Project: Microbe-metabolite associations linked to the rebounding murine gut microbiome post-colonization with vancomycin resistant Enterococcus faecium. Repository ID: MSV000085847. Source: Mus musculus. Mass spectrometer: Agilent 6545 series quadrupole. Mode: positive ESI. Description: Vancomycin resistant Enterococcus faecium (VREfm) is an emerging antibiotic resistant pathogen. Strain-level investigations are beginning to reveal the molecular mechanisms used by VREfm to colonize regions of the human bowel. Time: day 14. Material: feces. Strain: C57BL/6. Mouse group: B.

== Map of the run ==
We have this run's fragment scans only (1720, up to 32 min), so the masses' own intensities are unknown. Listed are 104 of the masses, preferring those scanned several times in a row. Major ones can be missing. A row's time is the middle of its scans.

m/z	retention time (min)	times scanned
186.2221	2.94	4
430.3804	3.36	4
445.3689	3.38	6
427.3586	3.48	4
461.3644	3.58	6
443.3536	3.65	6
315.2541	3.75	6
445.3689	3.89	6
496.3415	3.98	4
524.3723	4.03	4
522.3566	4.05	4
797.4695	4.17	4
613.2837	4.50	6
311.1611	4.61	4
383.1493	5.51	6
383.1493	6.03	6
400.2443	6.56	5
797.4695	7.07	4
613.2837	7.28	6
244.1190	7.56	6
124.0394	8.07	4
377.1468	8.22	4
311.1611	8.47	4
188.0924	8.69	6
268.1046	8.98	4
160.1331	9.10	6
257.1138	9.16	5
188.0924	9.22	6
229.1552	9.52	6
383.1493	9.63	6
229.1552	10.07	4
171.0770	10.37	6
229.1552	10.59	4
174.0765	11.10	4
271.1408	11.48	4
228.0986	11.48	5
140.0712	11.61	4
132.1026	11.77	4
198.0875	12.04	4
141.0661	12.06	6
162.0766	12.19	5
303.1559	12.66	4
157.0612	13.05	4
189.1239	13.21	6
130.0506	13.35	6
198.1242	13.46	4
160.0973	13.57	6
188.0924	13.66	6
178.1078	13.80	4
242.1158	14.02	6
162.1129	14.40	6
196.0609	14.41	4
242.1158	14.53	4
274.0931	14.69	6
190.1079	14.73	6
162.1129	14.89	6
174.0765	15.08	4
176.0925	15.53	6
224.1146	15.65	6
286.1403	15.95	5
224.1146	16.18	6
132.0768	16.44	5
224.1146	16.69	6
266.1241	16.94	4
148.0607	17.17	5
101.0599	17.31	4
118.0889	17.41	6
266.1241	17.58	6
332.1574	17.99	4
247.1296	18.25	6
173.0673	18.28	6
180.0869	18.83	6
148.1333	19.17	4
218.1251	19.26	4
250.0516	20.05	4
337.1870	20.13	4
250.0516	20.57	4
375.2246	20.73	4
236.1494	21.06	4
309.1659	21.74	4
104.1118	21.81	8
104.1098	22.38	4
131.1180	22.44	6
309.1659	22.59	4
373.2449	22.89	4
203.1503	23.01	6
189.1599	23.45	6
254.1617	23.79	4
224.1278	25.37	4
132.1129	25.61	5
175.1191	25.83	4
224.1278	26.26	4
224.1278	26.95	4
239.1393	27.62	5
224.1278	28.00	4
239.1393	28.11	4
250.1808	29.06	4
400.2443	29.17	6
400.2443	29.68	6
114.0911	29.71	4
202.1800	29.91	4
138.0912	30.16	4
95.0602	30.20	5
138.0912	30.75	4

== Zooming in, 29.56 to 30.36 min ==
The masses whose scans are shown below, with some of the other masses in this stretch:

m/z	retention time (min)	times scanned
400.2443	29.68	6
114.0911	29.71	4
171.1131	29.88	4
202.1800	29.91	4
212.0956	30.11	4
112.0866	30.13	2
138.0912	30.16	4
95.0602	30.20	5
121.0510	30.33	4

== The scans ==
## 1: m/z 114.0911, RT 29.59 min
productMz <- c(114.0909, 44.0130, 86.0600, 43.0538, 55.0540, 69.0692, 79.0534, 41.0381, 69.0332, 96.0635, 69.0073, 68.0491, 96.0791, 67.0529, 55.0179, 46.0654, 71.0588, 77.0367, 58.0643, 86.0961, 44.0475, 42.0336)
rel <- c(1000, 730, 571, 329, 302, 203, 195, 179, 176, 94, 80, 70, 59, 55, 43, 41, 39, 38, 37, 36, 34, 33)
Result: C6H11NO, [M+H]+: Caprolactam or an isomer (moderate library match). O=C1CCCCCN1 The isomer Cyclohexanone oxime (ON=C1CCCCC1) fits about as well.
Assigned peaks: 114.0909 C6H12NO+ (precursor); 86.0961 C5H12N+ loss of CO; 79.0534 C6H7+ loss of H2O + NH3; 69.0692 C5H9+ loss of CH3NO; 68.0491 C4H6N+ loss of C2H6O; 55.0540 C4H7+ loss of C2H5NO; 55.0179 C3H3O+ loss of C3H9N; 44.0130 CH2NO+ loss of C5H10; 43.0538 C3H7+ loss of C3H5NO; 42.0336 C2H4N+ loss of C4H8O; 41.0381 C3H5+ loss of C3H7NO

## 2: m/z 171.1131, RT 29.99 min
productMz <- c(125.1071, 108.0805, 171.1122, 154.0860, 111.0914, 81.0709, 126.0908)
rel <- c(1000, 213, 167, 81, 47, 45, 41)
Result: C8H15N2O2+; most likely C8H14N2O2 as [M+H]+. No structure assigned. Class: Carboxylic acids and derivatives.
Assigned peaks: 171.1122 C8H15N2O2+ (precursor); 154.0860 C8H12NO2+ loss of NH3; 126.0908 C7H12NO+ loss of CH3NO; 125.1071 C7H13N2+ loss of CH2O2; 111.0914 C6H11N2+ loss of C2H4O2; 108.0805 C7H10N+ loss of CH5NO2

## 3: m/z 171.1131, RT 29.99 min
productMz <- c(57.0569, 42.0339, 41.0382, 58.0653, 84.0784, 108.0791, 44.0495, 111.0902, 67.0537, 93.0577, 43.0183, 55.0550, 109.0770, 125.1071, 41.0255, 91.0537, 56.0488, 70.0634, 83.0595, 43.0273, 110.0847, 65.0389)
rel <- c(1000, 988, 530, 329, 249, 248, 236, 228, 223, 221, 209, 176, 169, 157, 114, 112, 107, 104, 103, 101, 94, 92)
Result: C8H15N2O2+; most likely C8H14N2O2 as [M+H]+. No structure assigned.
Assigned peaks: 125.1071 C7H13N2+ loss of CH2O2; 93.0577 C6H7N+•; 91.0537 C7H7+; 83.0595 C4H7N2+ loss of C4H8O2; 67.0537 C5H7+ loss of C3H8N2O2; 65.0389 C5H5+ loss of C3H10N2O2; 58.0653 C3H8N+ loss of C5H7NO2; 56.0488 C3H6N+ loss of C5H9NO2; 55.0550 C4H7+ loss of C4H8N2O2; 44.0495 C2H6N+ loss of C6H9NO2; 43.0183 C2H3O+ loss of C6H12N2O; 42.0339 C2H4N+ loss of C6H11NO2; 41.0382 C3H5+ loss of C5H10N2O2

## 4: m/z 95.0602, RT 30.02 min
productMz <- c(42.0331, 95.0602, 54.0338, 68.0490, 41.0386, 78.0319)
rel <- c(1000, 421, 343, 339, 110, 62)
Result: Composition C5H7N2+; not identified further.
Assigned peaks: 95.0602 C5H7N2+ (precursor); 68.0490 C4H6N+ loss of HCN; 54.0338 C3H4N+ loss of C2H3N; 42.0331 C2H4N+ loss of C3H3N; 41.0386 C3H5+ loss of C2H2N2

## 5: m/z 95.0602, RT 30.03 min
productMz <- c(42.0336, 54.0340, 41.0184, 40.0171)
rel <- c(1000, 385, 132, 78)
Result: Composition C5H7N2+; not identified further.
Assigned peaks: 54.0340 C3H4N+ loss of C2H3N; 42.0336 C2H4N+ loss of C3H3N

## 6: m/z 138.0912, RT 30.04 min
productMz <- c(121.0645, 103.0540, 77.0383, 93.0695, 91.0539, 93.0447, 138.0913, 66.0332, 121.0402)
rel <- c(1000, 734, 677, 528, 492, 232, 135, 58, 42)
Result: Putatively Tyramine (C8H11NO, [M+H]+): NCCc1ccc(O)cc1.
Assigned peaks: 138.0913 C8H12NO+ (precursor); 121.0645 C8H9O+ loss of NH3; 103.0540 C8H7+ loss of H2O + NH3; 93.0695 C7H9+ loss of CH3NO; 91.0539 C7H7+ benzyl/tropylium; 77.0383 C6H5+ phenyl

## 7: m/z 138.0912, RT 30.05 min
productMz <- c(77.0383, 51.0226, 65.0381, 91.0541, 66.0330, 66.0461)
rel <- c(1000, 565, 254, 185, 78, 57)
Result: Composition C8H12NO+; not identified further.
Assigned peaks: 91.0541 C7H7+ loss of CH5NO; 77.0383 C6H5+ loss of C2H7NO; 66.0330 C4H4N+ loss of C4H8O; 65.0381 C5H5+ loss of C3H7NO; 51.0226 C4H3+ loss of C4H9NO

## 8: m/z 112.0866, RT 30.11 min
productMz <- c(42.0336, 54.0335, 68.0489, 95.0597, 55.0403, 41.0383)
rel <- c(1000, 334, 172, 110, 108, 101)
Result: C5H10N3+; most likely C5H9N3 as [M+H]+. No structure assigned.
Assigned peaks: 95.0597 C5H7N2+ loss of NH3; 68.0489 C4H6N+ loss of CH4N2; 54.0335 C3H4N+ loss of C2H6N2; 42.0336 C2H4N+ loss of C3H6N2; 41.0383 C3H5+ loss of C2H5N3

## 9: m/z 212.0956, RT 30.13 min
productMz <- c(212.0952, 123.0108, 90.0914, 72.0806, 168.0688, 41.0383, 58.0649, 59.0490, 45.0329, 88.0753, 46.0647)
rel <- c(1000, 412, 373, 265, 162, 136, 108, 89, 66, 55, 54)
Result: Composition C7H18NO4S+; not identified further.
Assigned peaks: 212.0952 C7H18NO4S+ (precursor); 168.0688 C5H14NO3S+ loss of C2H4O; 123.0108 C3H7O3S+ loss of C4H11NO; 90.0914 C4H12NO+ loss of C3H6O3S; 88.0753 C4H10NO+ loss of C3H8O3S; 72.0806 C4H10N+ loss of C3H8O4S; 59.0490 C3H7O+ loss of C4H11NO3S; 58.0649 C3H8N+ loss of C4H10O4S; 46.0647 C2H8N+ loss of C5H10O4S; 45.0329 C2H5O+ loss of C5H13NO3S; 41.0383 C3H5+

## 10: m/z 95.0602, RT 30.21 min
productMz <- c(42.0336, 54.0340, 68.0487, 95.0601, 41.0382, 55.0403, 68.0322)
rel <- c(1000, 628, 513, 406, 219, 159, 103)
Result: Appears at about the same time as scan 8, and the two masses fit one molecule, C5H9N3, as [M+H]+ there and [M+H-NH3]+ here. That would make the ion C5H7N2+.
Assigned peaks: 95.0601 C5H7N2+ (precursor); 68.0487 C4H6N+ loss of HCN; 54.0340 C3H4N+ loss of C2H3N; 42.0336 C2H4N+ loss of C3H3N; 41.0382 C3H5+ loss of C2H2N2

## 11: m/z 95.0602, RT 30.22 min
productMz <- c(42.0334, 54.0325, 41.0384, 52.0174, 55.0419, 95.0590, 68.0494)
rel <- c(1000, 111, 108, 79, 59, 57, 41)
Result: Appears at about the same time as scan 8, and together they fit one molecule, C5H9N3, as [M+H]+ there and [M+H-NH3]+ here. That would make the ion C5H7N2+.
Assigned peaks: 68.0494 C4H6N+ loss of HCN; 52.0174 C3H2N+ loss of C2H5N; 42.0334 C2H4N+ loss of C3H3N; 41.0384 C3H5+ loss of C2H2N2

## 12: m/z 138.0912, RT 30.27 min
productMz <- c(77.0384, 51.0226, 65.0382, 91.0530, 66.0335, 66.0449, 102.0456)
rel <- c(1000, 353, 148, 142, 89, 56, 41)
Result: Composition C8H12NO+; not identified further.
Assigned peaks: 91.0530 C7H7+ loss of CH5NO; 77.0384 C6H5+ loss of C2H7NO; 66.0335 C4H4N+ loss of C4H8O; 65.0382 C5H5+ loss of C3H7NO; 51.0226 C4H3+ loss of C4H9NO

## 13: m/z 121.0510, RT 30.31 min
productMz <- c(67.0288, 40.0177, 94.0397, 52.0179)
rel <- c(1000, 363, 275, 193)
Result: Purine, C5H4N4, [M+H]+, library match (level 2). SMILES c12cncnc1[nH]cn2.
Assigned peaks: 94.0397 C4H4N3+ loss of HCN; 67.0288 C3H3N2+ loss of C2H2N2; 52.0179 C3H2N+ loss of C2H3N3; 40.0177 C2H2N+ loss of C3H3N3

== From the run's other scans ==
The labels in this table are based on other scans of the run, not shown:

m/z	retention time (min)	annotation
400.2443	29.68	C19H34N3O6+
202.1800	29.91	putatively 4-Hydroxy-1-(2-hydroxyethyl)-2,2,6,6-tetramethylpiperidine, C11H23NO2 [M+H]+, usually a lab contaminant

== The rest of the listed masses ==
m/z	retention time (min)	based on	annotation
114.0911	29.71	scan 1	tentatively Caprolactam or an isomer, C6H11NO [M+H]+, usually a lab contaminant
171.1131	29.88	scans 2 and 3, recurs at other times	probably C8H14N2O2 [M+H]+ (perhaps background, or a peak's tail)
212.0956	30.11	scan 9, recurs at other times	C7H18NO4S+ (perhaps background, or a peak's tail)
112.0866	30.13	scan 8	probably C5H9N3 [M+H]+
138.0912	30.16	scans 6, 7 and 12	putatively Tyramine, C8H11NO [M+H]+
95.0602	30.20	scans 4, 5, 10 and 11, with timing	probably [M+H-NH3]+ of the molecule that gives 112.0866 (C5H9N3)
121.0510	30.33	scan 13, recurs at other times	putatively Purine, C5H4N4 [M+H]+ (perhaps background, or a peak's tail)

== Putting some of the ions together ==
- At 30.13 min, 2 masses probably come from one molecule, C5H9N3: 112.0866 [M+H]+ and 95.0602 [M+H-NH3]+.